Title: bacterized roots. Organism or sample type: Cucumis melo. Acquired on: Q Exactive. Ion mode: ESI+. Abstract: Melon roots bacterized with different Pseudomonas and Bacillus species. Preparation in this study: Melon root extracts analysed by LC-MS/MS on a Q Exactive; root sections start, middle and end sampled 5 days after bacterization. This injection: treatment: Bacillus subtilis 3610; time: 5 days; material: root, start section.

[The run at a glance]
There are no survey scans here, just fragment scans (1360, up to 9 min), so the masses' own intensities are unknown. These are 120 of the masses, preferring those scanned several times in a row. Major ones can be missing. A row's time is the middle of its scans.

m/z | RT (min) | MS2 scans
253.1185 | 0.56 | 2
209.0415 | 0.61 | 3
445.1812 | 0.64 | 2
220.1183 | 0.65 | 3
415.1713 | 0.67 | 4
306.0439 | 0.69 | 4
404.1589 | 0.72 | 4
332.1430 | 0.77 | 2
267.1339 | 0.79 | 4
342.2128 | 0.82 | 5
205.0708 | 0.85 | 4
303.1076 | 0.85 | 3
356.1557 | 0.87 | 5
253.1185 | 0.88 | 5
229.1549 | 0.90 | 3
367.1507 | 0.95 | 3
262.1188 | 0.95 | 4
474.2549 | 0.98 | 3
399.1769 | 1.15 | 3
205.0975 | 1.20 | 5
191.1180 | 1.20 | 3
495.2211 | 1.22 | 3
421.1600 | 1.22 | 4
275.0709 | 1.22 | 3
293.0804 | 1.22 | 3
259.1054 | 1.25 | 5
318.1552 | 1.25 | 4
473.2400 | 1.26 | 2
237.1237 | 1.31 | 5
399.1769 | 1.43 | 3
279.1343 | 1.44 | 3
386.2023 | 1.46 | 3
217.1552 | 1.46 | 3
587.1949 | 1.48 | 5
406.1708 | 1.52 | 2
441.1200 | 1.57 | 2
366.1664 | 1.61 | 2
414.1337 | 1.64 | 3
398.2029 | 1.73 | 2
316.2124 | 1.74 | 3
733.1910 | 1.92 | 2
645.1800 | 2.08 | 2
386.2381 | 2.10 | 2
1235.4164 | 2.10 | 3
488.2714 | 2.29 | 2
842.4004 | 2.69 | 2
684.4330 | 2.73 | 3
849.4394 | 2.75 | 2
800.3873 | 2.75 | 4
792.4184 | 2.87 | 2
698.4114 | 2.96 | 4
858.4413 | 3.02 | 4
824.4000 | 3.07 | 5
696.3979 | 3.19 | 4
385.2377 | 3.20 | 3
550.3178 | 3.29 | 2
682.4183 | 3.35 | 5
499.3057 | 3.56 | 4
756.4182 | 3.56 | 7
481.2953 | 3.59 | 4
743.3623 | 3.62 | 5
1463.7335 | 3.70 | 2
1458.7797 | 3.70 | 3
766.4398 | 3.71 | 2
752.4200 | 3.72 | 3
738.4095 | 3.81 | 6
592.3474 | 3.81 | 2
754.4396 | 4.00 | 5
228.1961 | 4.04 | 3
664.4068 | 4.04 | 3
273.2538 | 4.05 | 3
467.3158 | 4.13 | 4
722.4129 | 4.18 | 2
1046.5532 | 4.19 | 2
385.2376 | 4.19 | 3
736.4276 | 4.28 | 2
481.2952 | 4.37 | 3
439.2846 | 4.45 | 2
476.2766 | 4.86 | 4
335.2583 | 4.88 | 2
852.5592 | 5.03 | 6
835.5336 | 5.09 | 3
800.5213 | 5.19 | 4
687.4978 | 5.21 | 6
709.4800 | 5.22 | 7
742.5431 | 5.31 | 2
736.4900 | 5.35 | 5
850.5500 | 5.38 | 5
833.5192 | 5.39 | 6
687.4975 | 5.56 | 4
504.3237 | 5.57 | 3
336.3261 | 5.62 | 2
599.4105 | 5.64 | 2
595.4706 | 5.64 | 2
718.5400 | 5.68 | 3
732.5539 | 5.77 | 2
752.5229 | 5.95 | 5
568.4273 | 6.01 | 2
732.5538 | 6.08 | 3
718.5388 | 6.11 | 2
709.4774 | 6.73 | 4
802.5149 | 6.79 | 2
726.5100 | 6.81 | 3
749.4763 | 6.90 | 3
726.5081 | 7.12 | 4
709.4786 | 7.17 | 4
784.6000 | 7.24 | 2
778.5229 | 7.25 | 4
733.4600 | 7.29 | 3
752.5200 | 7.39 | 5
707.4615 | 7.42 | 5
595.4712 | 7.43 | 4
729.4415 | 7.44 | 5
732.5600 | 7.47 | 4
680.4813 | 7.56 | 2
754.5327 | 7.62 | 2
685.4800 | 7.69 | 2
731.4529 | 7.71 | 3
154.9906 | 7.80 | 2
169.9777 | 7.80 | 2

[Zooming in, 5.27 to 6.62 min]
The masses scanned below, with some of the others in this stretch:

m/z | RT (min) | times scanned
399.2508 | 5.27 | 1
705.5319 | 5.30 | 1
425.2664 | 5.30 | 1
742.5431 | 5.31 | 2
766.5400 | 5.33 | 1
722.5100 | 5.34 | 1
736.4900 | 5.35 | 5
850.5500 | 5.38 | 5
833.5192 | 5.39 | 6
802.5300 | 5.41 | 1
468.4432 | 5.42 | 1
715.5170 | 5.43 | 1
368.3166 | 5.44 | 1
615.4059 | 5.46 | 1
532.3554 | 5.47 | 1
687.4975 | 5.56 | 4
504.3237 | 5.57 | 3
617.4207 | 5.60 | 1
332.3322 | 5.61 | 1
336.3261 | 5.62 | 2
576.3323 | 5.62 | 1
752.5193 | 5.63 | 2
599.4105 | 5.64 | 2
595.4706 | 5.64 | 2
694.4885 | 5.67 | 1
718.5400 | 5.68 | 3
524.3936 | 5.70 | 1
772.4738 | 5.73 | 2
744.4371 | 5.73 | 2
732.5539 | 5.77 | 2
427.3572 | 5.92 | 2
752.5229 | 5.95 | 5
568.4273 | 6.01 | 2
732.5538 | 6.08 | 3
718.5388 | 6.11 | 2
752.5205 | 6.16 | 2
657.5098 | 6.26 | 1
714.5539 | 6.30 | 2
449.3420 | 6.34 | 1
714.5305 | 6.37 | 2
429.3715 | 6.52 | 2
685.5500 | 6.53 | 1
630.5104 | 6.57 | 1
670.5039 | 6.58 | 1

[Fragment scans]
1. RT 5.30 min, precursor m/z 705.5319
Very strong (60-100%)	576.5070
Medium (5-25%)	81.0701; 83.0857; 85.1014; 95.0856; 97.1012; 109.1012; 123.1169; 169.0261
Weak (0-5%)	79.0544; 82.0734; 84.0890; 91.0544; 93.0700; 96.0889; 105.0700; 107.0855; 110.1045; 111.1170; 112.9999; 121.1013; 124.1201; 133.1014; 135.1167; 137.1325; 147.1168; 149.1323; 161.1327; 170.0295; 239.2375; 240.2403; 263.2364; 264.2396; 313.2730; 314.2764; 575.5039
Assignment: Fragments with one fitting formula: 123.1169 C9H15+, 109.1012 C8H13+, 97.1012 C7H13+, 95.0856 C7H11+, 85.1014 C6H13+, 83.0857 C6H11+, 81.0701 C6H9+.

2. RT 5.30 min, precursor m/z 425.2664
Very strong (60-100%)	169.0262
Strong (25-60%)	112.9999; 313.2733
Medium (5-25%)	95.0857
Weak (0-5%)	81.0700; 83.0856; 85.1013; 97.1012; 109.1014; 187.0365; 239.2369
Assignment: Tentatively CCCCCCCCCCCCCCCC(=O)OCC(O)COP(=O)(O)OC or a related isomer (C20H41O7P, [M+H]+). Class: Glycerophospholipids.
Assigned peaks:
  95.0857 C7H11+
  112.9999 CH6O4P+
  169.0262 C4H10O5P+
  313.2733 C19H37O3+

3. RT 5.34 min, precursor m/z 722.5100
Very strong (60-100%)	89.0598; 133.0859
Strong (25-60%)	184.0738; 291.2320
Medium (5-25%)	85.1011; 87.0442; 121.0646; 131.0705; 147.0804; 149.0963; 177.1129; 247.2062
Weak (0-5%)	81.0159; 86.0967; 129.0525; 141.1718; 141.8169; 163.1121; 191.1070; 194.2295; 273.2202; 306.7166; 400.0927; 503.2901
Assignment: Fragments with one fitting formula: 149.0963 C10H13O+, 133.0859 C6H13O3+, 131.0705 C6H11O3+, 89.0598 C4H9O2+, 87.0442 C4H7O2+, 85.1011 C6H13+. Commonly read as 133.0859 (polyethylene glycol unit), 89.0598 (polyethylene glycol unit), though other structures fit.

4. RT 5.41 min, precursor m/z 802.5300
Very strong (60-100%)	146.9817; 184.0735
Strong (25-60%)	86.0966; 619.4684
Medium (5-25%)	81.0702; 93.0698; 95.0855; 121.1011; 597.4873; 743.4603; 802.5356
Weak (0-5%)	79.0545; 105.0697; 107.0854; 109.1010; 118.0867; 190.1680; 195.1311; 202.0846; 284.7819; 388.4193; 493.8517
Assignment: Fragments with one fitting formula: 121.1011 C9H13+, 95.0855 C7H11+, 93.0698 C7H9+, 86.0966 C5H12N+, 81.0702 C6H9+.

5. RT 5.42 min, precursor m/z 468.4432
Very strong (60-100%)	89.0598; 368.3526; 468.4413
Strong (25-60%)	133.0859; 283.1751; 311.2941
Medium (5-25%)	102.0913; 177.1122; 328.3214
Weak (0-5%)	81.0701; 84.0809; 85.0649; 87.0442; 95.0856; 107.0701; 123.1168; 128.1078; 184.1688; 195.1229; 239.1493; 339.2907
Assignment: Tentatively CCCCCCCCCCCCCCCCCC(=O)OCCN1C(C)(C)CC(O)CC1(C)C or a related isomer (C29H57NO3, [M+H]+). Class: Fatty Acyls.
Ranked candidates for C29H57NO3 [M+H]+:
  CCCCCCCCCCCCCCCCCC(=O)OCCN1C(C)(C)CC(O)CC1(C)C 0.39
  not listed 0.61
Assigned peaks:
  84.0809 C5H10N+
  85.0649 C5H9O+
  102.0913 C5H12NO+
  311.2941 C20H39O2+
  328.3214 C20H42NO2+
  368.3526 C23H46NO2+
  468.4413 C29H58NO3+ precursor

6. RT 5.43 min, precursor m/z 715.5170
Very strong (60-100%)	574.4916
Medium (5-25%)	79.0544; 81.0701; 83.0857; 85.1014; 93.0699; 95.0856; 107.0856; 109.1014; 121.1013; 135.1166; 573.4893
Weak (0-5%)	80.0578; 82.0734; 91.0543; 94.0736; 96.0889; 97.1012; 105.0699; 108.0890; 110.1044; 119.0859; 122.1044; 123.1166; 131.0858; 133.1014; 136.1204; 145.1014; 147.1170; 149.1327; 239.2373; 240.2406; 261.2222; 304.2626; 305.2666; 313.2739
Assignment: Fragments with one fitting formula: 135.1166 C10H15+, 121.1013 C9H13+, 109.1014 C8H13+, 107.0856 C8H11+, 95.0856 C7H11+, 93.0699 C7H9+, 85.1014 C6H13+, 83.0857 C6H11+, 81.0701 C6H9+, 79.0544 C6H7+.

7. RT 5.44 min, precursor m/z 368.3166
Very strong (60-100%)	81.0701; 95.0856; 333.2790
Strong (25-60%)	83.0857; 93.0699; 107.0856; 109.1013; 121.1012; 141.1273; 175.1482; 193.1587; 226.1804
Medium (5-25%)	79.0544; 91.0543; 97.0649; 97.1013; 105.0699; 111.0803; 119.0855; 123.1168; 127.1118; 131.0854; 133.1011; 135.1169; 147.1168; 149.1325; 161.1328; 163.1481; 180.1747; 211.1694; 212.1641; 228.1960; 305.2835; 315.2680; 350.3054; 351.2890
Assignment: A weak lead: FA 20:1 amide of glycine, C22H41NO3, [M+H]+.
Assigned peaks:
  79.0544 C6H7+
  81.0701 C6H9+
  83.0857 C6H11+
  91.0543 C7H7+
  93.0699 C7H9+
  95.0856 C7H11+
  97.0649 C6H9O+
  97.1013 C7H13+
  105.0699 C8H9+
  107.0856 C8H11+
  109.1013 C8H13+
  111.0803 C7H11O+
  119.0855 C9H11+
  121.1012 C9H13+
  123.1168 C9H15+
  127.1118 C8H15O+
  131.0854 C10H11+
  133.1011 C10H13+
  135.1169 C10H15+
  141.1273 C9H17O+
  147.1168 C11H15+
  149.1325 C11H17+
  161.1328 C12H17+
  163.1481 C12H19+
  175.1482 C13H19+
  180.1747 C12H22N+
  193.1587 C13H21O+
  211.1694 C13H23O2+
  212.1641 C12H22NO2+
  226.1804 C13H24NO2+
  228.1960 C13H26NO2+
  305.2835 C21H37O+ (loss of CH5NO2)
  315.2680 C22H35O+ (loss of 2 H2O + NH3)
  333.2790 C22H37O2+ (loss of H2O + NH3)
  350.3054 C22H40NO2+ (loss of H2O)
  351.2890 C22H39O3+ (loss of NH3)

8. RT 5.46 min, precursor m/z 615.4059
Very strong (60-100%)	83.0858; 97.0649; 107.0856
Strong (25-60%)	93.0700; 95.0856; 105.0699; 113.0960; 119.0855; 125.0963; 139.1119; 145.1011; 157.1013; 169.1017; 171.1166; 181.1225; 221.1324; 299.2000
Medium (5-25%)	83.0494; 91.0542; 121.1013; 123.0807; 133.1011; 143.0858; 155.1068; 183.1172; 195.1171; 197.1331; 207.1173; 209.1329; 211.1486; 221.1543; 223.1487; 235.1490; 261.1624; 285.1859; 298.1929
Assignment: Formula candidates: C40H55O5+, score 0.61. The first would be C40H54O5 as [M+H]+. Under C40H55O5+: assigned ions: 299.2000 C20H27O2+, 285.1859 C19H25O2+, 235.1490 C18H19+, 223.1487 C17H19+, 221.1543 C14H21O2+, 221.1324 C17H17+, 211.1486 C16H19+, 209.1329 C16H17+, 207.1173 C16H15+, 197.1331 C15H17+, 195.1171 C15H15+, 183.1172 C14H15+, 181.1225 C11H17O2+, 171.1166 C13H15+, 169.1017 C13H13+, 157.1013 C12H13+, 155.1068 C9H15O2+, 145.1011 C11H13+, 143.0858 C11H11+, 139.1119 C9H15O+, 133.1011 C10H13+, 125.0963 C8H13O+, 123.0807 C8H11O+, 121.1013 C9H13+, 119.0855 C9H11+, 113.0960 C7H13O+, 107.0856 C8H11+, 105.0699 C8H9+, 97.0649 C6H9O+, 95.0856 C7H11+, 93.0700 C7H9+, 91.0542 C7H7+, 83.0858 C6H11+, 83.0494 C5H7O+.

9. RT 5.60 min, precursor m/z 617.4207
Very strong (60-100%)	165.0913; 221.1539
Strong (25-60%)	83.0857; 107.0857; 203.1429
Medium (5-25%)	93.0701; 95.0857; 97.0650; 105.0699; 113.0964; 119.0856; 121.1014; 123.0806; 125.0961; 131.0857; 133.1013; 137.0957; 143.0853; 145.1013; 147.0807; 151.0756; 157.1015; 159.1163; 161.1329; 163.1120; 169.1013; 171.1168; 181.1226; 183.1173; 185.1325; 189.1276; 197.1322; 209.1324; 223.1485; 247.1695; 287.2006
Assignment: Ion C40H57O5+, likely [M+H]+ of C40H56O5; structure open. Class: Prenol lipids.
Assigned peaks:
  83.0857 C6H11+
  93.0701 C7H9+
  95.0857 C7H11+
  97.0650 C6H9O+
  105.0699 C8H9+
  107.0857 C8H11+
  113.0964 C7H13O+
  119.0856 C9H11+
  121.1014 C9H13+
  123.0806 C8H11O+
  125.0961 C8H13O+
  131.0857 C10H11+
  133.1013 C10H13+
  137.0957 C9H13O+
  143.0853 C11H11+
  145.1013 C11H13+
  147.0807 C10H11O+
  151.0756 C9H11O2+
  157.1015 C12H13+
  159.1163 C12H15+
  161.1329 C12H17+
  163.1120 C11H15O+
  165.0913 C10H13O2+
  169.1013 C13H13+
  171.1168 C13H15+
  181.1226 C11H17O2+
  183.1173 C14H15+
  185.1325 C14H17+
  189.1276 C13H17O+
  197.1322 C15H17+
  203.1429 C14H19O+
  209.1324 C16H17+
  221.1539 C14H21O2+
  223.1485 C17H19+
  247.1695 C16H23O2+
  287.2006 C19H27O2+

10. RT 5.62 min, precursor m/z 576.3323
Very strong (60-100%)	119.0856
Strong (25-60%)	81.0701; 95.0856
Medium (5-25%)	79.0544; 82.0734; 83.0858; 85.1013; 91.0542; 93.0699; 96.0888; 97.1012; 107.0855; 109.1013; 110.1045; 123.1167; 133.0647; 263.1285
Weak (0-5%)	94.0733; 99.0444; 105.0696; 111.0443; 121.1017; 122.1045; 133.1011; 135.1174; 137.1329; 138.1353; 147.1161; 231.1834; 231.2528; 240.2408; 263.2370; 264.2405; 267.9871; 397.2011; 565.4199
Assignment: Formula candidates: C35H46NO6+, score 0.57. Under C35H46NO6+: fragment formulas: 263.1285 C15H19O4+, 133.0647 C9H9O+, 123.1167 C9H15+, 119.0856 C9H11+, 109.1013 C8H13+, 107.0855 C8H11+, 97.1012 C7H13+, 95.0856 C7H11+, 93.0699 C7H9+, 91.0542 C7H7+, 85.1013 C6H13+, 83.0858 C6H11+, 81.0701 C6H9+, 79.0544 C6H7+.

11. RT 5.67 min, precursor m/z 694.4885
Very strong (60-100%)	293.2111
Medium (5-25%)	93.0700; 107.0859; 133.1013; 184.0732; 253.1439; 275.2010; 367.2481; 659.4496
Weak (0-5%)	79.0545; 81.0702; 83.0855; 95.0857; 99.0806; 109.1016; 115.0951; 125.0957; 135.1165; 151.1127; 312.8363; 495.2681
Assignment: Ion C39H68NO9+, likely [M+NH4]+ of C39H64O9; structure open.
Assigned peaks:
  79.0545 C6H7+
  93.0700 C7H9+
  95.0857 C7H11+
  107.0859 C8H11+
  125.0957 C8H13O+
  133.1013 C10H13+
  253.1439 C14H21O4+
  275.2010 C18H27O2+
  293.2111 C18H29O3+
  367.2481 C21H35O5+
  659.4496 C39H63O8+ (loss of H2O + NH3)

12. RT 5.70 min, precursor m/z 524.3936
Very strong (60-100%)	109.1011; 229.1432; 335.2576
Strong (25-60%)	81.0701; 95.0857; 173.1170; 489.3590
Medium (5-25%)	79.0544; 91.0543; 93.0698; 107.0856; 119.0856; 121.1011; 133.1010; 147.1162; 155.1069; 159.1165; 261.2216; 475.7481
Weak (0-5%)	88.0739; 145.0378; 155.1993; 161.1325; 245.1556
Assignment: Ion formula probably C30H54NO6+.
Assigned peaks:
  79.0544 C6H7+
  81.0701 C6H9+
  91.0543 C7H7+
  93.0698 C7H9+
  95.0857 C7H11+
  107.0856 C8H11+
  109.1011 C8H13+
  119.0856 C9H11+
  121.1011 C9H13+
  133.1010 C10H13+
  147.1162 C11H15+
  155.1069 C9H15O2+
  159.1165 C12H15+
  161.1325 C12H17+
  173.1170 C9H17O3+
  229.1432 C12H21O4+
  261.2216 C18H29O+
  335.2576 C21H35O3+
  489.3590 C30H49O5+ (loss of H2O + NH3)

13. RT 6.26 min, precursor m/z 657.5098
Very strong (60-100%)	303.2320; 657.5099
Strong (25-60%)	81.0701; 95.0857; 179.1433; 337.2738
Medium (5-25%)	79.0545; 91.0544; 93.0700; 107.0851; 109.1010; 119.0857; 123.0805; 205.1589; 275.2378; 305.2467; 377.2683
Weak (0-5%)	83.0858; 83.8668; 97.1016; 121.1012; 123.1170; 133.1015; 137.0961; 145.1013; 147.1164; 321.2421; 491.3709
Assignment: Ion formula probably C41H69O6+.
Assigned peaks:
  79.0545 C6H7+
  81.0701 C6H9+
  83.0858 C6H11+
  91.0544 C7H7+
  93.0700 C7H9+
  95.0857 C7H11+
  107.0851 C8H11+
  109.1010 C8H13+
  119.0857 C9H11+
  123.0805 C8H11O+
  133.1015 C10H13+
  179.1433 C12H19O+
  205.1589 C14H21O+
  275.2378 C19H31O+
  303.2320 C20H31O2+
  305.2467 C20H33O2+
  337.2738 C21H37O3+
  377.2683 C23H37O4+
  657.5099 C41H69O6+ precursor

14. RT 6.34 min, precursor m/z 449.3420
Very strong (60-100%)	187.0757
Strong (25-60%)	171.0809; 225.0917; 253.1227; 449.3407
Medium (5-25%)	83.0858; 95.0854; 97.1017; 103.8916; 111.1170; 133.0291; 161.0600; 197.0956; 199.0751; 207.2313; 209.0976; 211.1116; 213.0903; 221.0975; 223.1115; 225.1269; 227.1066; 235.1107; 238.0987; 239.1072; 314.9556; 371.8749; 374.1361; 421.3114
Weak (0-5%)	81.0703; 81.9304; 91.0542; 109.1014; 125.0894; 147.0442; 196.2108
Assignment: Ion formula probably C31H45O2+. Class: Prenol lipids.
Assigned peaks:
  81.0703 C6H9+
  83.0858 C6H11+
  91.0542 C7H7+
  95.0854 C7H11+
  97.1017 C7H13+
  109.1014 C8H13+
  111.1170 C8H15+
  133.0291 C8H5O2+
  147.0442 C9H7O2+
  161.0600 C10H9O2+
  171.0809 C12H11O+
  187.0757 C12H11O2+
  197.0956 C14H13O+
  199.0751 C13H11O2+
  211.1116 C15H15O+
  213.0903 C14H13O2+
  223.1115 C16H15O+
  225.0917 C15H13O2+
  225.1269 C16H17O+
  227.1066 C15H15O2+
  235.1107 C17H15O+
  239.1072 C16H15O2+
  253.1227 C17H17O2+
  421.3114 C29H41O2+ (loss of C2H4)
  449.3407 C31H45O2+ precursor

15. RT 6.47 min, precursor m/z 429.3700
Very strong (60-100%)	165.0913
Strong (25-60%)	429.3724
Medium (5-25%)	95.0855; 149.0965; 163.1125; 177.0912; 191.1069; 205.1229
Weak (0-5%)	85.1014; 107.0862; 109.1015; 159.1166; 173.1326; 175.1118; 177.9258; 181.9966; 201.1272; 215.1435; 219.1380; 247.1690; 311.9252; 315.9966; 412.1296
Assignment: Fragments with one fitting formula: 163.1125 C11H15O+, 149.0965 C10H13O+, 95.0855 C7H11+. Formula candidates: C24H49N2O4+, score 0.40.

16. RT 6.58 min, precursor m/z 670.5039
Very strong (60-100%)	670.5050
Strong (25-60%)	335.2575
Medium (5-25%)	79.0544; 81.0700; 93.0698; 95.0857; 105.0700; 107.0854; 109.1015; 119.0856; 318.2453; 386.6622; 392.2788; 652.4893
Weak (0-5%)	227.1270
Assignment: Fragments with one fitting formula: 119.0856 C9H11+, 109.1015 C8H13+, 107.0854 C8H11+, 105.0700 C8H9+, 95.0857 C7H11+, 93.0698 C7H9+, 81.0700 C6H9+, 79.0544 C6H7+. Formula candidates: C36H68N3O8+, score 0.12.

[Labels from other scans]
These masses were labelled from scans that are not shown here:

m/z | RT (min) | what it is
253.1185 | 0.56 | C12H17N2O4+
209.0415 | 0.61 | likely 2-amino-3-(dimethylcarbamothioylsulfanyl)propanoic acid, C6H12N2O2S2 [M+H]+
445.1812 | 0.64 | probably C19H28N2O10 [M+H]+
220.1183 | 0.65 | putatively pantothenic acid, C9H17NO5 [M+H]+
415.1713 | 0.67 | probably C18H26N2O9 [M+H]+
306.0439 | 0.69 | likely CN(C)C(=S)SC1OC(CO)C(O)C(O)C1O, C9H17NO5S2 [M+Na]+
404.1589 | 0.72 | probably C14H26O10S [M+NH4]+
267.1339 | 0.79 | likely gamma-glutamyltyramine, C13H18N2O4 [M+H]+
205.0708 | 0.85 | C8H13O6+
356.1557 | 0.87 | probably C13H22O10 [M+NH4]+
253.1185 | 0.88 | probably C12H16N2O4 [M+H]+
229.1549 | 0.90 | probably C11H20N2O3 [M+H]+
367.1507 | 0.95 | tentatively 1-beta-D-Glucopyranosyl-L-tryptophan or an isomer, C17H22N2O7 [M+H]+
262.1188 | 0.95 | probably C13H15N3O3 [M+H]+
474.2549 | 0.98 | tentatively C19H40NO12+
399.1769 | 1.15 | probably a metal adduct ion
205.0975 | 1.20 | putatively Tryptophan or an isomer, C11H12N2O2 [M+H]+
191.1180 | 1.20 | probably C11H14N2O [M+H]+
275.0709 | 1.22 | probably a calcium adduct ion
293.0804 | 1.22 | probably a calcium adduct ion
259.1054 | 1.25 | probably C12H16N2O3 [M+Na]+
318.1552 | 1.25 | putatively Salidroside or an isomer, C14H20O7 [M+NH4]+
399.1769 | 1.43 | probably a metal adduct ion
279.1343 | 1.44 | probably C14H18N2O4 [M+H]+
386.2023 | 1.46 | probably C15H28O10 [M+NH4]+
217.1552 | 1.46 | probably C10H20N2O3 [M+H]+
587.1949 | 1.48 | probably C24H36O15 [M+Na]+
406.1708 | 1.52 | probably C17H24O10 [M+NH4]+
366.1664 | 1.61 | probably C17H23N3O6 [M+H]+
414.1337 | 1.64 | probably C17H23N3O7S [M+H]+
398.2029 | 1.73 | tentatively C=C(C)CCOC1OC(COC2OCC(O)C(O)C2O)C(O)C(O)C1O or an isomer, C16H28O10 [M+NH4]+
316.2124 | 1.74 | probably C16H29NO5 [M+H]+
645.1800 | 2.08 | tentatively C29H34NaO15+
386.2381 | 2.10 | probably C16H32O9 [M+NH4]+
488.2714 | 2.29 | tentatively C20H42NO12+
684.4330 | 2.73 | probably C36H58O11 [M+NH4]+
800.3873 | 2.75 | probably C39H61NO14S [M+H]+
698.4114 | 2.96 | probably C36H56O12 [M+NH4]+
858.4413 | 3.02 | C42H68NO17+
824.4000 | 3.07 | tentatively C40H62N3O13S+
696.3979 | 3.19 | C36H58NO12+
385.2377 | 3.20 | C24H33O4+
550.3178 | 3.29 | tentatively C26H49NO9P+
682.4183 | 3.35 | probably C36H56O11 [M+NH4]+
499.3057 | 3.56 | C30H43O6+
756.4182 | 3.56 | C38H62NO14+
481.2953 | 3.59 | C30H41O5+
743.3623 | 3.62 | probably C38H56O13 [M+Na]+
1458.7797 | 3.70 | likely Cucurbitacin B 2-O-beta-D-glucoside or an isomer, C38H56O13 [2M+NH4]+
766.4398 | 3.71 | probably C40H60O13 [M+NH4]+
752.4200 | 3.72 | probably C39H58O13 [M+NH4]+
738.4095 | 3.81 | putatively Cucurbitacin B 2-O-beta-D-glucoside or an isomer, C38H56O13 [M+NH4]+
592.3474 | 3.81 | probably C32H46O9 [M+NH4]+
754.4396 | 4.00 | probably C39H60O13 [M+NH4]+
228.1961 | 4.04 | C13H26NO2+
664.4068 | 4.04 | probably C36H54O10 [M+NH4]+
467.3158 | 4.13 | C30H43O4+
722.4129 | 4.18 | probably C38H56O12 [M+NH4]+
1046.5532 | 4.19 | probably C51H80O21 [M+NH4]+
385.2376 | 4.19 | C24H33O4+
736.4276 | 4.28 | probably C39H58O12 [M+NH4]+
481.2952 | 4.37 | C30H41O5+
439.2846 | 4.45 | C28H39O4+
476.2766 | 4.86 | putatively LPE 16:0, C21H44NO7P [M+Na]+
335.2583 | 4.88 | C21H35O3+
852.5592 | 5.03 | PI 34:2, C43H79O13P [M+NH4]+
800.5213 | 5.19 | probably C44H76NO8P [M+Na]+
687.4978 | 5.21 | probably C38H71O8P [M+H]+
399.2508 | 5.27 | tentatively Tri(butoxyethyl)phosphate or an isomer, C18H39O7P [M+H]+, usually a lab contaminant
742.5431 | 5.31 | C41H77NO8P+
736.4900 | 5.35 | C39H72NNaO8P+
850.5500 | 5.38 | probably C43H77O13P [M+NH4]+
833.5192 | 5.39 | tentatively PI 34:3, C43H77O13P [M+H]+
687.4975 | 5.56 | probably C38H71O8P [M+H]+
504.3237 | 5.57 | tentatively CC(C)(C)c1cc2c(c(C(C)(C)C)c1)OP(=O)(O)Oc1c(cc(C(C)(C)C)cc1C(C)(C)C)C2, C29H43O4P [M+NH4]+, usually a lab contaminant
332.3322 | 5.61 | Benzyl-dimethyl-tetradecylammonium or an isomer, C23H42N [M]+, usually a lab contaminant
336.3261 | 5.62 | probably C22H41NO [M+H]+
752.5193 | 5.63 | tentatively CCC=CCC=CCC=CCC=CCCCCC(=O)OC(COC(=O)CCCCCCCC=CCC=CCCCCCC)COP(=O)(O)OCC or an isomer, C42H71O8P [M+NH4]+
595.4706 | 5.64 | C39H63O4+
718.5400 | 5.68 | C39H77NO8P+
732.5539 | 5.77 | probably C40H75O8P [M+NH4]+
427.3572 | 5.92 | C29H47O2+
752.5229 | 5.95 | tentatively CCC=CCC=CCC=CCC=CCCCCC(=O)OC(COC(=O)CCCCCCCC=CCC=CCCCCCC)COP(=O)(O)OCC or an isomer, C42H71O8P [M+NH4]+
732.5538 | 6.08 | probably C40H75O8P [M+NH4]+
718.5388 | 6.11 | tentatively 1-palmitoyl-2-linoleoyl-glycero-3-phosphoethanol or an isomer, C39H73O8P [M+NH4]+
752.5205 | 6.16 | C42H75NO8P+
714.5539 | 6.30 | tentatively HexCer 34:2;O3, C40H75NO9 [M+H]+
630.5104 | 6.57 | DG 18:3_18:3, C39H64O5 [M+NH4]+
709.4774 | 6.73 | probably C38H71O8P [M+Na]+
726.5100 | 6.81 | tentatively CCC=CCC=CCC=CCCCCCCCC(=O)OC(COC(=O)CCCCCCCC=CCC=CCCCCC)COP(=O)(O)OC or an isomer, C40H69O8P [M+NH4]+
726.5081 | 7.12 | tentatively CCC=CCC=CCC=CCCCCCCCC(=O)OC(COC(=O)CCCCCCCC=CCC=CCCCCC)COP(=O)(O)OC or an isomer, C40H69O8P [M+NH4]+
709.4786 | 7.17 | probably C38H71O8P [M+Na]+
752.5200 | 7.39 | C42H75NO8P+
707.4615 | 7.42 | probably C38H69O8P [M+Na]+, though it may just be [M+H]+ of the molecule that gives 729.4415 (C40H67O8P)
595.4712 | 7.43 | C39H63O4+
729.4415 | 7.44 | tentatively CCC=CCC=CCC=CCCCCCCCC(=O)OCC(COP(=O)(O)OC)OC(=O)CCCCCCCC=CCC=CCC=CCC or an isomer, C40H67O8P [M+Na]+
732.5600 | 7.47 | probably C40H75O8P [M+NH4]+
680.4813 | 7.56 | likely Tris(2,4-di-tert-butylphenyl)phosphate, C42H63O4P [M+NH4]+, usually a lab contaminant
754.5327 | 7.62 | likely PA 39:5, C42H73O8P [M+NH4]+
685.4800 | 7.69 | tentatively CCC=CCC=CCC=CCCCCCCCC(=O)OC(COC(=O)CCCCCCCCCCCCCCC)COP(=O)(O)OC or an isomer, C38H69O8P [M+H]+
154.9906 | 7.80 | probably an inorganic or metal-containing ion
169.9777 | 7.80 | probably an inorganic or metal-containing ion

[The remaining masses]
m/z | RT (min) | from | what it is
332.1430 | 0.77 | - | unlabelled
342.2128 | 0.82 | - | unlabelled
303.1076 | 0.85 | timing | probably [M+H-2H2O]+ of the molecule that gives 356.1557 (C13H22O10)
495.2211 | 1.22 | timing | probably [2M+Na]+ of the molecule that gives 259.1054 (C12H16N2O3)
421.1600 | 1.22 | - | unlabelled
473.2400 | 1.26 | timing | probably [2M+H]+ of the molecule that gives 259.1054 (C12H16N2O3)
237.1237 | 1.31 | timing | probably [M+H]+ of the molecule that gives 259.1054 (C12H16N2O3)
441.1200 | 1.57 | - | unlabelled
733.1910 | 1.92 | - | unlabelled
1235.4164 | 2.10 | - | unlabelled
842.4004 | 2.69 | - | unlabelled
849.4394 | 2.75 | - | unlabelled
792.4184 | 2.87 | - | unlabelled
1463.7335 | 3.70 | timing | probably [2M+Na]+ of the molecule that gives 1458.7797 (likely Cucurbitacin B 2-O-beta-D-glucoside or an isomer)
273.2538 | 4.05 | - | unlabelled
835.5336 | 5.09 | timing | probably [M+H]+ of the molecule that gives 852.5592 (PI 34:2)
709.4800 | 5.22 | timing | probably [M+Na]+ of the molecule that gives 687.4978 (C38H71O8P)
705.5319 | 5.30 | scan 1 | unlabelled
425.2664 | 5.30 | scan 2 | tentatively CCCCCCCCCCCCCCCC(=O)OCC(O)COP(=O)(O)OC or an isomer, C20H41O7P [M+H]+
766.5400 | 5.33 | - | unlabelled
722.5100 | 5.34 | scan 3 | unlabelled
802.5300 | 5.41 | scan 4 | unlabelled
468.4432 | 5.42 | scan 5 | tentatively CCCCCCCCCCCCCCCCCC(=O)OCCN1C(C)(C)CC(O)CC1(C)C or an isomer, C29H57NO3 [M+H]+, usually a lab contaminant
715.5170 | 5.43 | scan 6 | unlabelled
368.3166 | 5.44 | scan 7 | tentatively FA 20:1 amide of glycine, C22H41NO3 [M+H]+
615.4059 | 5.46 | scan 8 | unlabelled
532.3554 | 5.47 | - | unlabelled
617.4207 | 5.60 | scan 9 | probably C40H56O5 [M+H]+
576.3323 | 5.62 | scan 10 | unlabelled
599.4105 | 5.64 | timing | probably [M+H-H2O]+ of the molecule that gives 617.4207 (C40H56O5)
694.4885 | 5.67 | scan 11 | probably C39H64O9 [M+NH4]+
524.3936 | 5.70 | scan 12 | tentatively C30H54NO6+
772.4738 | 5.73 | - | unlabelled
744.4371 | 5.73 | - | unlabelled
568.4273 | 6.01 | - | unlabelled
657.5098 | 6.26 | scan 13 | tentatively C41H69O6+
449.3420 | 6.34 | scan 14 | tentatively C31H45O2+
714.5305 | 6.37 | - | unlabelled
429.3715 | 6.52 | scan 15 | unlabelled
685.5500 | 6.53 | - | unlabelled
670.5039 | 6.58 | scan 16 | unlabelled
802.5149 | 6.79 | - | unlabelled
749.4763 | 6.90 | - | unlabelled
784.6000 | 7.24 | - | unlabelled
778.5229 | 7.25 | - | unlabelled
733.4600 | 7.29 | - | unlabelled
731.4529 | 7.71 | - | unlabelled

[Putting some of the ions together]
- At 0.87 min, 2 masses probably come from one molecule, C13H22O10: 356.1557 [M+NH4]+ and 303.1076 [M+H-2H2O]+.
- At 1.25 min, 4 masses probably come from one molecule, C12H16N2O3: 259.1054 [M+Na]+, 237.1237 [M+H]+, 473.2400 [2M+H]+ and 495.2211 [2M+Na]+.
- At 3.70 min, 2 masses probably come from one molecule, likely Cucurbitacin B 2-O-beta-D-glucoside or an isomer (C38H56O13): 1458.7797 [2M+NH4]+ and 1463.7335 [2M+Na]+.
- At 5.03 min, 2 masses probably come from one molecule, PI 34:2 (C43H79O13P): 852.5592 [M+NH4]+ and 835.5336 [M+H]+.
- At 5.21 min, 2 masses probably come from one molecule, C38H71O8P: 687.4978 [M+H]+ and 709.4800 [M+Na]+.
- At 5.60 min, 2 masses probably come from one molecule, C40H56O5: 617.4207 [M+H]+ and 599.4105 [M+H-H2O]+.